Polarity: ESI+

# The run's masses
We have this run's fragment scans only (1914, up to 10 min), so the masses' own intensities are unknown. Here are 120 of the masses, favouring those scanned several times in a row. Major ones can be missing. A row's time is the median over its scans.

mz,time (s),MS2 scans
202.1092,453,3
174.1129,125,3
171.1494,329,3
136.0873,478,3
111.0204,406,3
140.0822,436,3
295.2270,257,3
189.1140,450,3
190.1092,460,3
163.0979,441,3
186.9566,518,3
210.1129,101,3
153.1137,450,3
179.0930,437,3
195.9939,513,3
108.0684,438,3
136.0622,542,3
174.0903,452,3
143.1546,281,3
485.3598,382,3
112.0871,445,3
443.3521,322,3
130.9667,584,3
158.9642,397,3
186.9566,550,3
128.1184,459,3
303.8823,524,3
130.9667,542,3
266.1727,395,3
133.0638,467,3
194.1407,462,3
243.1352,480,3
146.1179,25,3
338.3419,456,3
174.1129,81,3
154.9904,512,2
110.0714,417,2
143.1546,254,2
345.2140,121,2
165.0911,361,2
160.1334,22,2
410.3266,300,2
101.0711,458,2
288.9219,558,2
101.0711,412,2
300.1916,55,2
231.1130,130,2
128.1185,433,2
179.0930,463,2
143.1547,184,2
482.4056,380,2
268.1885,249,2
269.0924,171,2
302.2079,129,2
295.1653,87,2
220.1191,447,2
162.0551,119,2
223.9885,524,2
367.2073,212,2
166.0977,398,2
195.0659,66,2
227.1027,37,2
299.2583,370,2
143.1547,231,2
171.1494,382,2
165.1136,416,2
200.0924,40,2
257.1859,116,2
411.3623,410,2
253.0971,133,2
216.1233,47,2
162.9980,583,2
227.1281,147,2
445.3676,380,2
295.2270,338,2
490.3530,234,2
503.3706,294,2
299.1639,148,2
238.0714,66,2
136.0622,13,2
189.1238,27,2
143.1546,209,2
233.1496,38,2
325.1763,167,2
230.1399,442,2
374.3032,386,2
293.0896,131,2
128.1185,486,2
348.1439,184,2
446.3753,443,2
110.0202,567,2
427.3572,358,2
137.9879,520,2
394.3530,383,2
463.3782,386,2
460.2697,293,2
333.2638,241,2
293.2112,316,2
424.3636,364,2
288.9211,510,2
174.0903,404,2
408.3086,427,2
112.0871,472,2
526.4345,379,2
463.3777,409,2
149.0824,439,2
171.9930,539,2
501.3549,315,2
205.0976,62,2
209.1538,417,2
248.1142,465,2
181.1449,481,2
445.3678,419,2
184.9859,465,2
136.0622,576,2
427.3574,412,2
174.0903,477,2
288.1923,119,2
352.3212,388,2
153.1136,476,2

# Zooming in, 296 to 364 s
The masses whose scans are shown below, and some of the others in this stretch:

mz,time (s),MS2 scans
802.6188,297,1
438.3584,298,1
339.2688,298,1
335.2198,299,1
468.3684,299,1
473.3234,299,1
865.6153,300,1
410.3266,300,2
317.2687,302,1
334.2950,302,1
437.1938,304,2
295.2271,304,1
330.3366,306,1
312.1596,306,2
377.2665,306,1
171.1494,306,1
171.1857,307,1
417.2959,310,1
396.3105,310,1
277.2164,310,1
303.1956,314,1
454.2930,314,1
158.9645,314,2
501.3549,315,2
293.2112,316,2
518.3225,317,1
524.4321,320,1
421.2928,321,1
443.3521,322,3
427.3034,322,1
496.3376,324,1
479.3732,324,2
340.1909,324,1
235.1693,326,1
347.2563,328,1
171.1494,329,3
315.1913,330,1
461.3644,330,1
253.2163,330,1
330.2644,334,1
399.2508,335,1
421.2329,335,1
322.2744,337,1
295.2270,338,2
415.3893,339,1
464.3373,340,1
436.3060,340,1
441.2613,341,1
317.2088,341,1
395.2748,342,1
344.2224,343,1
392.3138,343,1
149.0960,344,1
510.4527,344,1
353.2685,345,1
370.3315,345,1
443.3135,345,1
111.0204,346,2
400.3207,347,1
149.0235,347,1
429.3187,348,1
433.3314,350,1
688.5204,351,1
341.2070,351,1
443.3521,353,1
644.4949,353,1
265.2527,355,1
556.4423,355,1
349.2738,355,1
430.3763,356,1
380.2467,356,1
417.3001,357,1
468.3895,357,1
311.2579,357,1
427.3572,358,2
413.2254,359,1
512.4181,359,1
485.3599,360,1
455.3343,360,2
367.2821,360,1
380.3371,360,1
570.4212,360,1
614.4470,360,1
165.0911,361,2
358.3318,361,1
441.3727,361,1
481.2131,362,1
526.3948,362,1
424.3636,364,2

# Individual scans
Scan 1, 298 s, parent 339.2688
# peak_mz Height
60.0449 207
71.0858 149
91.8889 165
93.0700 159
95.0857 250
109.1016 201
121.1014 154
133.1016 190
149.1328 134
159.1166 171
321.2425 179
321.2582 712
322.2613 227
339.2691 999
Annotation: Best ion formula, uncertain: C24H35O+. This scan alone may not settle the call.
Peak assignments: 339.2691: C24H35O+ (precursor) | 321.2582: C24H33+ loss of H2O | 159.1166: C12H15+ | 149.1328: C11H17+ | 133.1016: C10H13+ | 121.1014: C9H13+ | 109.1016: C8H13+ | 95.0857: C7H11+ | 93.0700: C7H9+ | 71.0858: C5H11+
Candidates for C24H34O [M+H]+, with the chance of each: 0.10 CC12CCC3C(CCC4CC(=C5C=CC=C5)CCC43C)C1CCC2O | 0.03 CC(=O)C1CCC2C3CCC4CC(=C5C=C5)CCC4(C)C3CCC12C | 0.87 other

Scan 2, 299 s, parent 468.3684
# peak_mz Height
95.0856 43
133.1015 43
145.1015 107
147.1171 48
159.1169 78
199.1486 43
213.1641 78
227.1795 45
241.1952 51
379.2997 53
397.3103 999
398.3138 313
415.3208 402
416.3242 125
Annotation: Level 2: trihydroxycholestanoic acid | C27H46O5 | [M+NH4]+ | CC(CCCC(C)C1CCC2C3C(O)CC4CC(O)CCC4(C)C3CC(O)C12C)C(=O)O.
Peak assignments: 415.3208: C27H43O3+ loss of 2 H2O + NH3 | 397.3103: C27H41O2+ | 379.2997: C27H39O+ | 241.1952: C18H25+ | 227.1795: C17H23+ | 213.1641: C16H21+ | 199.1486: C15H19+ | 159.1169: C12H15+ | 147.1171: C11H15+ | 145.1015: C11H13+ | 133.1015: C10H13+ | 95.0856: C7H11+

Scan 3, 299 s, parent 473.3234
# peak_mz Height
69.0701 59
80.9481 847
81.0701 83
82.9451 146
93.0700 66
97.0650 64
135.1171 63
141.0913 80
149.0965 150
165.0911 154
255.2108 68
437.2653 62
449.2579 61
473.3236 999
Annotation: Elutes with scan 2, and together they fit one molecule, C27H46O5, as [M+NH4]+ there and [M+Na]+ here. The ion is then C27H46NaO5+.

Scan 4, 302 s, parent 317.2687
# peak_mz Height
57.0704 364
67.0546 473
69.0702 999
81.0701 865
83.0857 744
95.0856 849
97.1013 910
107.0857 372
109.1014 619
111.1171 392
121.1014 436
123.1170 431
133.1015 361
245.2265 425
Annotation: [M+H]+ of C18H36O4; probably 9,10-Dihydroxystearic acid, CCCCCCCCC(O)C(O)CCCCCCCC(=O)O or a near isomer. Class: Fatty Acyls.
Peak assignments: 245.2265: C18H29+ | 133.1015: C10H13+ | 123.1170: C9H15+ | 121.1014: C9H13+ | 111.1171: C8H15+ | 109.1014: C8H13+ | 107.0857: C8H11+ | 97.1013: C7H13+ | 95.0856: C7H11+ | 83.0857: C6H11+ | 81.0701: C6H9+ | 69.0702: C5H9+ | 67.0546: C5H7+ | 57.0704: C4H9+

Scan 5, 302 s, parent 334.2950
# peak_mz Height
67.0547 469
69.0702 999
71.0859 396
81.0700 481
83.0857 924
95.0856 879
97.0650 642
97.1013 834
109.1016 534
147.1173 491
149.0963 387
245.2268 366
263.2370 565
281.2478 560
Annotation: Appears at about the same time as scan 4, and together they fit one molecule, C18H36O4, as [M+H]+ there and [M+NH4]+ here. [M+NH4]+ of C18H36O4; probably 9,10-Dihydroxystearic acid, CCCCCCCCC(O)C(O)CCCCCCCC(=O)O or a near isomer.
Peak assignments: 281.2478: C18H33O2+ loss of 2 H2O + NH3 | 263.2370: C18H31O+ | 245.2268: C18H29+ | 149.0963: C10H13O+ | 147.1173: C11H15+ | 109.1016: C8H13+ | 97.1013: C7H13+ | 97.0650: C6H9O+ | 95.0856: C7H11+ | 83.0857: C6H11+ | 81.0700: C6H9+ | 71.0859: C5H11+ | 69.0702: C5H9+ | 67.0547: C5H7+
Candidates for C18H36O4 [M+NH4]+, with the chance of each: 0.46 9,10-Dihydroxystearic acid, CCCCCCCCC(O)C(O)CCCCCCCC(=O)O | 0.05 9,18-dihydroxyoctadecanoic acid, O=C(O)CCCCCCCC(O)CCCCCCCCCO | 0.04 10,11-dihydroxy stearic acid, CCCCCCCC(O)C(O)CCCCCCCCC(=O)O | 0.04 10,18-dihydroxyoctadecanoic acid, O=C(O)CCCCCCCCC(O)CCCCCCCCO | 0.03 8,10-dihydroxyoctadecanoic acid, CCCCCCCCC(O)CC(O)CCCCCCC(=O)O | 0.38 other

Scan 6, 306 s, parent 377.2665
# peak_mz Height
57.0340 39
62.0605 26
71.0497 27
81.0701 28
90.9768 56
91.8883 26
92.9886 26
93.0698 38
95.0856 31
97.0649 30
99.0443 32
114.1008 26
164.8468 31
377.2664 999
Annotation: Best ion formula, uncertain: C21H38NaO4+. This scan alone may not settle the call.
Peak assignments: 377.2664: C21H38NaO4+ (precursor) | 99.0443: C5H7O2+ | 97.0649: C6H9O+ | 95.0856: C7H11+ | 93.0698: C7H9+ | 81.0701: C6H9+ | 71.0497: C4H7O+ | 57.0340: C3H5O+

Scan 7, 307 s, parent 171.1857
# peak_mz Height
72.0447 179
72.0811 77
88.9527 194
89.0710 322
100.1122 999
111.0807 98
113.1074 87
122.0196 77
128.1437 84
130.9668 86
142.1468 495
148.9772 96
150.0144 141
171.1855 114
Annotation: Ion C10H23N2+, likely [M+H]+ of C10H22N2; structure open.
Peak assignments: 171.1855: C10H23N2+ (precursor) | 128.1437: C8H18N+ loss of C2H5N | 113.1074: C6H13N2+ loss of C4H10 | 100.1122: C6H14N+ loss of C4H9N | 72.0811: C4H10N+ loss of C6H13N
Candidates for C10H22N2 [M+H]+, with the chance of each: 0.14 N,N,N',N'-tetraethylethene-1,2-diamine, CCN(C=CN(CC)CC)CC | 0.86 other

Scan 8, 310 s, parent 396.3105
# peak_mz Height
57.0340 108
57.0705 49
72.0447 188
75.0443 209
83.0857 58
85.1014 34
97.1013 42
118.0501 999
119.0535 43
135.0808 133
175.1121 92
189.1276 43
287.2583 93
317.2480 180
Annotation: Best ion formula, uncertain: C23H42NO4+.
Peak assignments: 317.2480: C21H33O2+ | 287.2583: C17H35O3+ | 189.1276: C13H17O+ | 175.1121: C12H15O+ | 135.0808: C9H11O+ | 118.0501: C4H8NO3+ | 97.1013: C7H13+ | 83.0857: C6H11+ | 75.0443: C3H7O2+ | 72.0447: C3H6NO+ | 57.0705: C4H9+ | 57.0340: C3H5O+

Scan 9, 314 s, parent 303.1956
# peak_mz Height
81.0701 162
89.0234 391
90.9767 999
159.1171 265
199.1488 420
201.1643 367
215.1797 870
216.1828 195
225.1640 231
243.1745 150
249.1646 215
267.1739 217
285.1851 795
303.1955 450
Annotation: Ion C19H27O3+, likely [M+H]+ of C19H26O3; structure open.
Peak assignments: 303.1955: C19H27O3+ (precursor) | 285.1851: C19H25O2+ loss of H2O | 267.1739: C19H23O+ loss of 2 H2O | 249.1646: C19H21+ loss of 3 H2O | 243.1745: C17H23O+ loss of C2H4O2 | 225.1640: C17H21+ loss of C2H6O3 | 215.1797: C16H23+ loss of C3H4O3 | 201.1643: C15H21+ | 199.1488: C15H19+ | 159.1171: C12H15+ | 89.0234: C3H5O3+ | 81.0701: C6H9+
Candidates, with the chance of each: 0.11 CC1C=C2C=CC(C)C(C=CC3CC(O)CC(=O)O3)C2CC1 as [M+H]+ (in silico) | 0.04 Monacolin J, CC1C=C2C=CC(C)C(CCC3CC(O)CC(=O)O3)C2C(O)C1 as [M+H-H2O]+ | 0.85 other

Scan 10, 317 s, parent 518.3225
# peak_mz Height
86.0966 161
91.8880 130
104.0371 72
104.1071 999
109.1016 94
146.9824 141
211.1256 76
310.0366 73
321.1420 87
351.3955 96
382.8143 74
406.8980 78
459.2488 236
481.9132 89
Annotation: Likely the lipid LPC 16:0 (C24H50NO7P, [M+Na]+).
Peak assignments: 459.2488: C21H41NaO7P+ loss of C3H9N | 146.9824: C2H5NaO4P+ | 109.1016: C8H13+ | 104.1071: C5H14NO+ | 86.0966: C5H12N+

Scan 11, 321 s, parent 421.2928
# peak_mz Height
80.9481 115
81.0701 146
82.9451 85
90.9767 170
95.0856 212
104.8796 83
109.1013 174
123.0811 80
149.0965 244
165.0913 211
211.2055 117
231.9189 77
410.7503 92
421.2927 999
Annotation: Best ion formula, uncertain: C23H42NaO5+. This ion alone may not settle the call.
Peak assignments: 421.2927: C23H42NaO5+ (precursor) | 211.2055: C14H27O+ | 165.0913: C10H13O2+ | 149.0965: C10H13O+ | 123.0811: C8H11O+ | 109.1013: C8H13+ | 95.0856: C7H11+ | 81.0701: C6H9+

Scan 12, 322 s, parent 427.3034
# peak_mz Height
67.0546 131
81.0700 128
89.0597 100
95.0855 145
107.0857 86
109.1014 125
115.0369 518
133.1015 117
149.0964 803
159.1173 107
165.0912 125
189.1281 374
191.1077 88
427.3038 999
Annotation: Candidate ion formulas, none certain: C22H44NaO6+ 0.08. Low-mass fragments fit 165.0912 C10H13O2+, 159.1173 C12H15+, 149.0964 C10H13O+, 133.1015 C10H13+, 109.1014 C8H13+, 107.0857 C8H11+, 95.0855 C7H11+, 89.0597 C4H9O2+, 81.0700 C6H9+, 67.0546 C5H7+.

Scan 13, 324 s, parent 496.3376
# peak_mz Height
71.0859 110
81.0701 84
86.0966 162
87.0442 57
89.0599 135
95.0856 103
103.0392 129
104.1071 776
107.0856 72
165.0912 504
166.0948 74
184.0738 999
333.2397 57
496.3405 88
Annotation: Low-mass fragments fit 165.0912 C10H13O2+, 107.0856 C8H11+, 104.1071 C5H14NO+, 103.0392 C4H7O3+, 95.0856 C7H11+, 89.0599 C4H9O2+, 87.0442 C4H7O2+, 86.0966 C5H12N+, 81.0701 C6H9+, 71.0859 C5H11+. Commonly read as 104.1071 (choline), though other structures fit.

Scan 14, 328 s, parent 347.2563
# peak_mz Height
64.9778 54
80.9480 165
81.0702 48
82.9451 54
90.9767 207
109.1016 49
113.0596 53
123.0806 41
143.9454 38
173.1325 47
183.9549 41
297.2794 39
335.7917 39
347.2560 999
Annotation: Best ion formula, uncertain: C20H36NaO3+. This ion alone may not settle the call.

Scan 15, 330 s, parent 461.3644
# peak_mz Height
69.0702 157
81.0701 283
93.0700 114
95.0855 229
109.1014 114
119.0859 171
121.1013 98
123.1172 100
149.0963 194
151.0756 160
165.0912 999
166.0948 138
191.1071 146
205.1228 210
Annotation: Tentatively 13'-carboxy-alpha-tocopherol, Cc1c(C)c2c(c(C)c1O)CCC(C)(CCCC(C)CCCC(C)CCCC(C)C(=O)O)O2 or a related isomer (C29H48O4, [M+H]+).
Peak assignments: 205.1228: C13H17O2+ | 191.1071: C12H15O2+ | 165.0912: C10H13O2+ | 151.0756: C9H11O2+ | 149.0963: C10H13O+ | 123.1172: C9H15+ | 121.1013: C9H13+ | 119.0859: C9H11+ | 109.1014: C8H13+ | 95.0855: C7H11+ | 93.0700: C7H9+ | 81.0701: C6H9+ | 69.0702: C5H9+
Candidates for C29H48O4 [M+H]+, with the chance of each: 0.38 13'-carboxy-alpha-tocopherol, Cc1c(C)c2c(c(C)c1O)CCC(C)(CCCC(C)CCCC(C)CCCC(C)C(=O)O)O2 | 0.03 Cc1c(C)c2c(c(C)c1O)CCC(C)(CCCC(C)CCCC(CCCC(C)C)C(=O)O)O2 (in silico) | 0.59 other

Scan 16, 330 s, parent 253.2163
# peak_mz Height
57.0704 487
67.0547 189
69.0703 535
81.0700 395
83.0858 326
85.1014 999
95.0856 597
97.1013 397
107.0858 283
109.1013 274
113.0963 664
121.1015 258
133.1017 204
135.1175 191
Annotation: [M+H-H2O]+ of C16H30O3; best candidate, uncertain: 10-keto palmitic acid, CCCCCCC(=O)CCCCCCCCC(=O)O. Class: Fatty Acyls.
Peak assignments: 135.1175: C10H15+ | 133.1017: C10H13+ | 121.1015: C9H13+ | 113.0963: C7H13O+ | 109.1013: C8H13+ | 107.0858: C8H11+ | 97.1013: C7H13+ | 95.0856: C7H11+ | 85.1014: C6H13+ | 83.0858: C6H11+ | 81.0700: C6H9+ | 69.0703: C5H9+ | 67.0547: C5H7+ | 57.0704: C4H9+
Candidates for C16H30O3 [M+H-H2O]+, with the chance of each: 0.57 10-keto palmitic acid, CCCCCCC(=O)CCCCCCCCC(=O)O | 0.43 other

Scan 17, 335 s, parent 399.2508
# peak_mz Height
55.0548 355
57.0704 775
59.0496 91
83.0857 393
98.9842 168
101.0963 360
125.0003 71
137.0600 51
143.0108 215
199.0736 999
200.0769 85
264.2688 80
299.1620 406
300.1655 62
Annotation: Tri(butoxyethyl)phosphate, CCCCOCCOP(=O)(OCCOCCCC)OCCOCCCC; C18H39O7P, [M+H]+. No standard was run.
Peak assignments: 299.1620: C12H28O6P+ | 199.0736: C6H16O5P+ | 143.0108: C2H8O5P+ | 137.0600: C8H9O2+ | 125.0003: C2H6O4P+ | 101.0963: C6H13O+ | 98.9842: H4O4P+ | 83.0857: C6H11+ | 59.0496: C3H7O+ | 57.0704: C4H9+ | 55.0548: C4H7+
Candidates for C18H39O7P [M+H]+, with the chance of each: 0.96 Tri(butoxyethyl)phosphate, CCCCOCCOP(=O)(OCCOCCCC)OCCOCCCC | 0.04 other

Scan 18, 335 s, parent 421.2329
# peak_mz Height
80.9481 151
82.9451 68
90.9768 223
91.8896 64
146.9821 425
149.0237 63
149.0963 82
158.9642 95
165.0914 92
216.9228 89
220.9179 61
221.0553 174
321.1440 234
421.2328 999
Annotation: Elutes with scan 17, and the two masses fit one molecule, C18H39O7P, as [M+H]+ there and [M+Na]+ here. [M+Na]+ of C18H39O7P; best candidate, uncertain: Tri(butoxyethyl)phosphate, CCCCOCCOP(=O)(OCCOCCCC)OCCOCCCC.

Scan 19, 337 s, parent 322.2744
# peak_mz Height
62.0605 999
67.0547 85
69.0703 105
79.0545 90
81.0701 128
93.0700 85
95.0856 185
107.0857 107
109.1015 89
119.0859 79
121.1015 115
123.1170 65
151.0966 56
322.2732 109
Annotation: Tentatively the lipid NAE 18:3 (C20H35NO2, [M+H]+).
Peak assignments: 322.2732: C20H36NO2+ (precursor) | 123.1170: C9H15+ | 121.1015: C9H13+ | 119.0859: C9H11+ | 109.1015: C8H13+ | 107.0857: C8H11+ | 95.0856: C7H11+ | 93.0700: C7H9+ | 81.0701: C6H9+ | 79.0545: C6H7+ | 69.0703: C5H9+ | 67.0547: C5H7+ | 62.0605: C2H8NO+

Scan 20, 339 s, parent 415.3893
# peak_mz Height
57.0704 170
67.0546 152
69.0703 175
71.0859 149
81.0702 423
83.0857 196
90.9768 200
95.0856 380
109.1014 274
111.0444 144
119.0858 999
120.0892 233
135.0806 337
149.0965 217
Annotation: Candidate ion formulas, none certain: C24H51N2O3+ 0.58. Under C24H51N2O3+: peaks explained: 149.0965 C10H13O+, 135.0806 C9H11O+, 119.0858 C9H11+, 111.0444 C6H7O2+, 109.1014 C8H13+, 95.0856 C7H11+, 83.0857 C6H11+, 81.0702 C6H9+, 71.0859 C5H11+, 69.0703 C5H9+, 67.0546 C5H7+, 57.0704 C4H9+.

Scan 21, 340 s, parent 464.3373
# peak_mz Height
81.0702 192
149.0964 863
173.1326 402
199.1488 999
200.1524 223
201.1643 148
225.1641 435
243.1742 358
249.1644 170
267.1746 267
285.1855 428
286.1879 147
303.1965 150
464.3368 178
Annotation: Tentatively CCC(CC)(CC)C(=O)OC1CC(C)C=C2C=CC(C)C(CCC3CC(O)CC(=O)O3)C21 or a related isomer (C27H42O5, [M+NH4]+).
Peak assignments: 464.3368: C27H46NO5+ (precursor) | 303.1965: C19H27O3+ | 249.1644: C19H21+ | 243.1742: C17H23O+ | 225.1641: C17H21+ | 201.1643: C15H21+ | 199.1488: C15H19+ | 173.1326: C13H17+ | 149.0964: C10H13O+ | 81.0702: C6H9+
Candidates for C27H42O5 [M+NH4]+, with the chance of each: 0.10 CCC(CC)(CC)C(=O)OC1CC(C)C=C2C=CC(C)C(CCC3CC(O)CC(=O)O3)C21 | 0.04 CCCC(CCC)C(=O)OC1CC(C)C=C2C=CC(C)C(CCC3CC(O)CC(=O)O3)C21 | 0.86 other

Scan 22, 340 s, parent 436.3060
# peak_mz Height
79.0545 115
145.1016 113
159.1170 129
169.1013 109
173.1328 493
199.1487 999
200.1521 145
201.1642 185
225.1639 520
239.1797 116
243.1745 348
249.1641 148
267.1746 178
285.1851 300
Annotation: Putatively Simvastatin (C25H38O5, [M+NH4]+): CCC(C)(C)C(=O)OC1CC(C)C=C2C=CC(C)C(CCC3CC(O)CC(=O)O3)C21.
Peak assignments: 243.1745: C17H23O+ | 239.1797: C18H23+ | 225.1639: C17H21+ | 201.1642: C15H21+ | 199.1487: C15H19+ | 173.1328: C13H17+ | 169.1013: C13H13+ | 159.1170: C12H15+ | 145.1016: C11H13+ | 79.0545: C6H7+

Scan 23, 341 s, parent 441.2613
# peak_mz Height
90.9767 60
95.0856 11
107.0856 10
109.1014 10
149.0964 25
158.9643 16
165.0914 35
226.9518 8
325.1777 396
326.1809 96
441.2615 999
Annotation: Comes out with scan 22, and the two masses fit one molecule, C25H38O5, as [M+NH4]+ there and [M+Na]+ here. [M+Na]+ of C25H38O5; best candidate, uncertain: Simvastatin, CCC(C)(C)C(=O)OC1CC(C)C=C2C=CC(C)C(CCC3CC(O)CC(=O)O3)C21.
Peak assignments: 441.2615: C25H38NaO5+ (precursor) | 325.1777: C19H26NaO3+ | 165.0914: C10H13O2+ | 149.0964: C10H13O+
Candidates for C25H38O5 [M+Na]+, with the chance of each: 0.58 Simvastatin, CCC(C)(C)C(=O)OC1CC(C)C=C2C=CC(C)C(CCC3CC(O)CC(=O)O3)C21 | 0.12 CCC(CC)C(=O)OC1CC(C)C=C2C=CC(C)C(CCC3CC(O)CC(=O)O3)C21 | 0.05 CCC(C)(C)C(=O)OC1CC(C)C=C2C=CCC(C)(CCC3CC(O)CC(=O)O3)C21 | 0.25 other

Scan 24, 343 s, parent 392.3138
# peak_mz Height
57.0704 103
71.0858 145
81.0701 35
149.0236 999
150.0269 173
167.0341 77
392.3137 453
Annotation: The ion is C22H43NNaO3+. This ion alone may not settle the call.

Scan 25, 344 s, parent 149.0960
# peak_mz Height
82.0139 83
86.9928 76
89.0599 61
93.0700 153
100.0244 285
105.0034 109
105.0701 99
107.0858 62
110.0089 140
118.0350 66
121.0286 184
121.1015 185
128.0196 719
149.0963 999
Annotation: Best ion formula, uncertain: C10H13O+.

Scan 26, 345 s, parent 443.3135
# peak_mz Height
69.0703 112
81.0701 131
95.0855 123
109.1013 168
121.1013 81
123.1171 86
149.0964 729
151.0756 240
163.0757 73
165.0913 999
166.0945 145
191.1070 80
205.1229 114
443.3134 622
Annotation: Candidate ion formulas, none certain: C26H44NaO4+ 0.29. Low-mass fragments fit 165.0913 C10H13O2+, 151.0756 C9H11O2+, 149.0964 C10H13O+, 123.1171 C9H15+, 121.1013 C9H13+, 109.1013 C8H13+, 95.0855 C7H11+, 81.0701 C6H9+, 69.0703 C5H9+.

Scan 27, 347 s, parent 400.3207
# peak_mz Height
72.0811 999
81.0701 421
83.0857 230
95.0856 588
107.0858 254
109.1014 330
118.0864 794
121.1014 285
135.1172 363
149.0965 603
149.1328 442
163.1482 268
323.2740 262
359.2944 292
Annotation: Best ion formula, uncertain: C26H42NO2+.
Peak assignments: 359.2944: C24H39O2+ loss of C2H3N | 323.2740: C24H35+ loss of C2H7NO2 | 163.1482: C12H19+ | 149.1328: C11H17+ | 149.0965: C10H13O+ | 135.1172: C10H15+ | 121.1014: C9H13+ | 118.0864: C5H12NO2+ | 109.1014: C8H13+ | 107.0858: C8H11+ | 95.0856: C7H11+ | 83.0857: C6H11+ | 81.0701: C6H9+ | 72.0811: C4H10N+

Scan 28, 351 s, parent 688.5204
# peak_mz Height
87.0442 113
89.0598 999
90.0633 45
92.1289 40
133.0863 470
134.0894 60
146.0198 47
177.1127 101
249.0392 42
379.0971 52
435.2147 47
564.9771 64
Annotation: Ion C34H74NO12+, likely [M+NH4]+ of C34H70O12; structure open.
Peak assignments: 177.1127: C8H17O4+ | 133.0863: C6H13O3+ | 89.0598: C4H9O2+ | 87.0442: C4H7O2+
Candidates for C34H70O12 [M+NH4]+, with the chance of each: 0.36 CCCCCCCCCCCCOCCOCCOCCOCCOCCOCCOCCOCCOCCOCCOCCO | 0.04 CCCCCCCCCCC(C)OCCOCCOCCOCCOCCOCCOCCOCCOCCOCCOCCO (in silico) | 0.60 other

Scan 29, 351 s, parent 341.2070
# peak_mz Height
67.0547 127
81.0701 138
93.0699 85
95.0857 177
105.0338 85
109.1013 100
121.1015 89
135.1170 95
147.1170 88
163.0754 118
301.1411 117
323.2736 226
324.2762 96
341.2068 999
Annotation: Low-mass fragments fit 147.1170 C11H15+, 135.1170 C10H15+, 121.1015 C9H13+, 109.1013 C8H13+, 95.0857 C7H11+, 93.0699 C7H9+, 81.0701 C6H9+, 67.0547 C5H7+.

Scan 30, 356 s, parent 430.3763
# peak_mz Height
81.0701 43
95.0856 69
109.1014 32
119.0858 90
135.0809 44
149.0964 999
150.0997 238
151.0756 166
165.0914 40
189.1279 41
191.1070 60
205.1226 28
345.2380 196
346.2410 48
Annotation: Best ion formula, uncertain: C29H49O2+. The selected precursor is its M+1 isotope peak.

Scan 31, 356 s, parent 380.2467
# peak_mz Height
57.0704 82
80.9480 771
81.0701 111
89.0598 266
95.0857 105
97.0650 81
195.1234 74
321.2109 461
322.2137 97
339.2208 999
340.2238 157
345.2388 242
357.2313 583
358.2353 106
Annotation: Low-mass fragments fit 97.0650 C6H9O+, 95.0857 C7H11+, 89.0598 C4H9O2+, 81.0701 C6H9+, 57.0704 C4H9+. Commonly read as 89.0598 (polyethylene glycol unit), though other structures fit.

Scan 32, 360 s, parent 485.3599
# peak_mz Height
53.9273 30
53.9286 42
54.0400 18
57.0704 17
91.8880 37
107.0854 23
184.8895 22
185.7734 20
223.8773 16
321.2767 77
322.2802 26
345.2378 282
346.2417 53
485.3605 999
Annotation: The ion is C29H50NaO4+. This ion alone may not settle the call.

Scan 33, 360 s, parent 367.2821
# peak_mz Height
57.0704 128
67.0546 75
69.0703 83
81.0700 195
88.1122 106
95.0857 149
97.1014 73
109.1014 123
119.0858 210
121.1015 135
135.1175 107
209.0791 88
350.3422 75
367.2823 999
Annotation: Low-mass fragments fit 135.1175 C10H15+, 121.1015 C9H13+, 119.0858 C9H11+, 109.1014 C8H13+, 97.1014 C7H13+, 95.0857 C7H11+, 88.1122 C5H14N+, 81.0700 C6H9+, 69.0703 C5H9+, 67.0546 C5H7+, 57.0704 C4H9+.

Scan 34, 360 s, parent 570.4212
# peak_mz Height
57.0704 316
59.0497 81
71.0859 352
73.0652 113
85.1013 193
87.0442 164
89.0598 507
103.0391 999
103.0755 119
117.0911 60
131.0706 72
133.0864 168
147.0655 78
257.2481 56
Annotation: Tentatively CCCCCCCCCCCCOCCOCCOCCOCCOCCOCCOCCOCC(=O)O or a related isomer (C28H56O10, [M+NH4]+).
Peak assignments: 257.2481: C16H33O2+ | 147.0655: C6H11O4+ | 133.0864: C6H13O3+ | 131.0706: C6H11O3+ | 117.0911: C6H13O2+ | 103.0755: C5H11O2+ | 103.0391: C4H7O3+ | 89.0598: C4H9O2+ | 87.0442: C4H7O2+ | 85.1013: C6H13+ | 73.0652: C4H9O+ | 71.0859: C5H11+ | 59.0497: C3H7O+ | 57.0704: C4H9+

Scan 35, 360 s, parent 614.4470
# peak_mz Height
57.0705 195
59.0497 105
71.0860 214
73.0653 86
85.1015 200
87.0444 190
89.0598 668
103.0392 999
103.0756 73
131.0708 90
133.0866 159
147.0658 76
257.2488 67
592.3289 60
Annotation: [M+NH4]+ of C30H60O11; probably CCCCCCCCCCCCOCCOCCOCCOCCOCCOCCOCCOCCOCC(=O)O or a near isomer. Class: Carboxylic acids and derivatives.
Peak assignments: 257.2488: C16H33O2+ | 147.0658: C6H11O4+ | 133.0866: C6H13O3+ | 131.0708: C6H11O3+ | 103.0756: C5H11O2+ | 103.0392: C4H7O3+ | 89.0598: C4H9O2+ | 87.0444: C4H7O2+ | 85.1015: C6H13+ | 73.0653: C4H9O+ | 71.0860: C5H11+ | 59.0497: C3H7O+ | 57.0705: C4H9+

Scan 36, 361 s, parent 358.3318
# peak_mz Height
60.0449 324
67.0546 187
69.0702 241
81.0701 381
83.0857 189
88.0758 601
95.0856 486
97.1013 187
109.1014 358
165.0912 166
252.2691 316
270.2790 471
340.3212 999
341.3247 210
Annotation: Ion C21H44NO3+, likely [M+H]+ of C21H43NO3; structure open.
Peak assignments: 340.3212: C21H42NO2+ loss of H2O | 270.2790: C17H36NO+ loss of C4H8O2 | 252.2691: C17H34N+ | 109.1014: C8H13+ | 97.1013: C7H13+ | 95.0856: C7H11+ | 88.0758: C4H10NO+ | 83.0857: C6H11+ | 81.0701: C6H9+ | 69.0702: C5H9+ | 67.0546: C5H7+ | 60.0449: C2H6NO+

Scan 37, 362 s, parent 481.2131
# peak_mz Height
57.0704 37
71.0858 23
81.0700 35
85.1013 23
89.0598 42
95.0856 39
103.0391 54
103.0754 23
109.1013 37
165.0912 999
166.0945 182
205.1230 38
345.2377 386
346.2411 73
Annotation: Low-mass fragments fit 165.0912 C10H13O2+, 103.0391 C4H7O3+.

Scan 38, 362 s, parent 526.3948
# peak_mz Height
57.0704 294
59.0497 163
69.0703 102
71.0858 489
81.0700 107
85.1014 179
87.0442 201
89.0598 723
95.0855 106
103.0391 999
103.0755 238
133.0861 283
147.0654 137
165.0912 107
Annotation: Tentatively CCCCCCCCCCCCOCCOCCOCCOCCOCCOCCOCC(=O)O or a related isomer (C26H52O9, [M+NH4]+).
Peak assignments: 165.0912: C10H13O2+ | 147.0654: C6H11O4+ | 133.0861: C6H13O3+ | 103.0755: C5H11O2+ | 103.0391: C4H7O3+ | 95.0855: C7H11+ | 89.0598: C4H9O2+ | 87.0442: C4H7O2+ | 85.1014: C6H13+ | 81.0700: C6H9+ | 71.0858: C5H11+ | 69.0703: C5H9+ | 59.0497: C3H7O+ | 57.0704: C4H9+

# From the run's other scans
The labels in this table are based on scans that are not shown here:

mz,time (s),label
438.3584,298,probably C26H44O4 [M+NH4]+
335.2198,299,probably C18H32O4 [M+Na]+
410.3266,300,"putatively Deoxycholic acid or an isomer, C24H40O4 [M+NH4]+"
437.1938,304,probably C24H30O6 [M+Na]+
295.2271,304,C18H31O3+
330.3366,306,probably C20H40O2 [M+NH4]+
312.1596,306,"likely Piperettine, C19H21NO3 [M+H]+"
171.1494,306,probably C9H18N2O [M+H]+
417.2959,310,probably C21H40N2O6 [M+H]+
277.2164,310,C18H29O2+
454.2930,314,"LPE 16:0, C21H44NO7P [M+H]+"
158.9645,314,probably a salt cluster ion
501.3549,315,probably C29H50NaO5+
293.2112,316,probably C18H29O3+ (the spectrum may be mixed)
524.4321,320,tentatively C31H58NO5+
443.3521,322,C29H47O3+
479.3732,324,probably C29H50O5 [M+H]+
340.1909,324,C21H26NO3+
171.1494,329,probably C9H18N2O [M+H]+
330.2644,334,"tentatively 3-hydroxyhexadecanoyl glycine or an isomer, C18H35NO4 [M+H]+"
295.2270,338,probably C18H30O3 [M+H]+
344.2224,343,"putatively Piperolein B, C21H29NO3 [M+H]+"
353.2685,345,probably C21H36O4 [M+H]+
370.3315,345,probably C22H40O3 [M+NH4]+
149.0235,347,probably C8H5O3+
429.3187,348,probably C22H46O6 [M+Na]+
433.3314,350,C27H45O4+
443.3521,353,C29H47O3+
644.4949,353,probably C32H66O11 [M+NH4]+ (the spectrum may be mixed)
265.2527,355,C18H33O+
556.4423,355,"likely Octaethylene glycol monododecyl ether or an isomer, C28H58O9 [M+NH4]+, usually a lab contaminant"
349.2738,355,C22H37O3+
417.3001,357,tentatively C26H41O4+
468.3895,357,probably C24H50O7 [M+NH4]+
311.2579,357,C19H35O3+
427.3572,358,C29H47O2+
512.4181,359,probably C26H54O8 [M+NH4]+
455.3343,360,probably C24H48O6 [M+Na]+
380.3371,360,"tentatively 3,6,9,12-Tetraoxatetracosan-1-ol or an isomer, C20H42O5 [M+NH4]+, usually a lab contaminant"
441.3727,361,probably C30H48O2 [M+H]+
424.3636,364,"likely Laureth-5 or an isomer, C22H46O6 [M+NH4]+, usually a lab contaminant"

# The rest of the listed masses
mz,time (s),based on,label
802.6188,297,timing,probably [2M+NH4]+ of the molecule that gives 410.3266 (putatively Deoxycholic acid or an isomer)
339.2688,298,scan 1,tentatively C24H35O+
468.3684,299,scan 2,"putatively trihydroxycholestanoic acid, C27H46O5 [M+NH4]+"
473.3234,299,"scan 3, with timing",probably [M+Na]+ of the molecule that gives 468.3684 (putatively trihydroxycholestanoic acid)
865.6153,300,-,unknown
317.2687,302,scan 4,"likely 9,10-Dihydroxystearic acid or an isomer, C18H36O4 [M+H]+"
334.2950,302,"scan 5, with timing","probably [M+NH4]+ of the molecule that gives 317.2687 (likely 9,10-Dihydroxystearic acid or an isomer)"
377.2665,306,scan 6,tentatively C21H38NaO4+
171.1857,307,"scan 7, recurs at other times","probably C10H22N2 [M+H]+ (perhaps background, or a peak's tail)"
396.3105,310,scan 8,tentatively C23H42NO4+
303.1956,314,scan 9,probably C19H26O3 [M+H]+
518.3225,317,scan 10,"likely LPC 16:0, C24H50NO7P [M+Na]+"
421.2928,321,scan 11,tentatively C23H42NaO5+
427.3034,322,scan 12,unknown
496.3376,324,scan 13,unknown
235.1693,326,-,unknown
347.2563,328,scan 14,tentatively C20H36NaO3+
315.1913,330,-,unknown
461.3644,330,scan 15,"tentatively 13'-carboxy-alpha-tocopherol or an isomer, C29H48O4 [M+H]+"
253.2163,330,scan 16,"tentatively 10-keto palmitic acid, C16H30O3 [M+H-H2O]+"
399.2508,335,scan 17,"Tri(butoxyethyl)phosphate, C18H39O7P [M+H]+, usually a lab contaminant"
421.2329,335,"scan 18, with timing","probably [M+Na]+ of the molecule that gives 399.2508 (Tri(butoxyethyl)phosphate), usually a lab contaminant"
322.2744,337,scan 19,"tentatively NAE 18:3, C20H35NO2 [M+H]+"
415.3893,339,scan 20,unknown
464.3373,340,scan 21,"tentatively CCC(CC)(CC)C(=O)OC1CC(C)C=C2C=CC(C)C(CCC3CC(O)CC(=O)O3)C21 or an isomer, C27H42O5 [M+NH4]+"
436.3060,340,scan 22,"putatively Simvastatin, C25H38O5 [M+NH4]+"
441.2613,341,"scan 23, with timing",probably [M+Na]+ of the molecule that gives 436.3060 (putatively Simvastatin)
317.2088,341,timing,probably [M+Na]+ of the molecule that gives 295.2270 (C18H30O3)
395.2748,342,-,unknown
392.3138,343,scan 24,probably C22H43NNaO3+
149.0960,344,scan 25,tentatively C10H13O+
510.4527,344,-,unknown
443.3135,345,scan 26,unknown
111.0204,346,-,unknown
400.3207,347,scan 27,tentatively C26H42NO2+
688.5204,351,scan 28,probably C34H70O12 [M+NH4]+
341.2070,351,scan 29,unknown
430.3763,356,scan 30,perhaps an isotope peak of C29H49O2+
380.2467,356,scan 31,unknown
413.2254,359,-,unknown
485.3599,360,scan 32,probably C29H50NaO4+
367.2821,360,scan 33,unknown
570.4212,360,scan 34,"tentatively CCCCCCCCCCCCOCCOCCOCCOCCOCCOCCOCCOCC(=O)O or an isomer, C28H56O10 [M+NH4]+, usually a lab contaminant"
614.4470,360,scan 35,"likely CCCCCCCCCCCCOCCOCCOCCOCCOCCOCCOCCOCCOCC(=O)O or an isomer, C30H60O11 [M+NH4]+, usually a lab contaminant"
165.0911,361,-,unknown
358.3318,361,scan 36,probably C21H43NO3 [M+H]+
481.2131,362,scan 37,unknown
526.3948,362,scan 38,"tentatively CCCCCCCCCCCCOCCOCCOCCOCCOCCOCCOCC(=O)O or an isomer, C26H52O9 [M+NH4]+, usually a lab contaminant"

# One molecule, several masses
- At 299 s, 2 masses probably come from one molecule, putatively trihydroxycholestanoic acid (C27H46O5): 468.3684 [M+NH4]+ and 473.3234 [M+Na]+.
- At 300 s, 2 masses probably come from one molecule, putatively Deoxycholic acid or an isomer (C24H40O4): 410.3266 [M+NH4]+ and 802.6188 [2M+NH4]+.
- At 302 s, 2 masses probably come from one molecule, likely 9,10-Dihydroxystearic acid or an isomer (C18H36O4): 317.2687 [M+H]+ and 334.2950 [M+NH4]+.
- At 335 s, 2 masses probably come from one molecule, Tri(butoxyethyl)phosphate (C18H39O7P), usually a lab contaminant: 399.2508 [M+H]+ and 421.2329 [M+Na]+.
- At 338 s, 2 masses probably come from one molecule, C18H30O3: 295.2270 [M+H]+ and 317.2088 [M+Na]+.
- At 340 s, 2 masses probably come from one molecule, putatively Simvastatin (C25H38O5): 436.3060 [M+NH4]+ and 441.2613 [M+Na]+.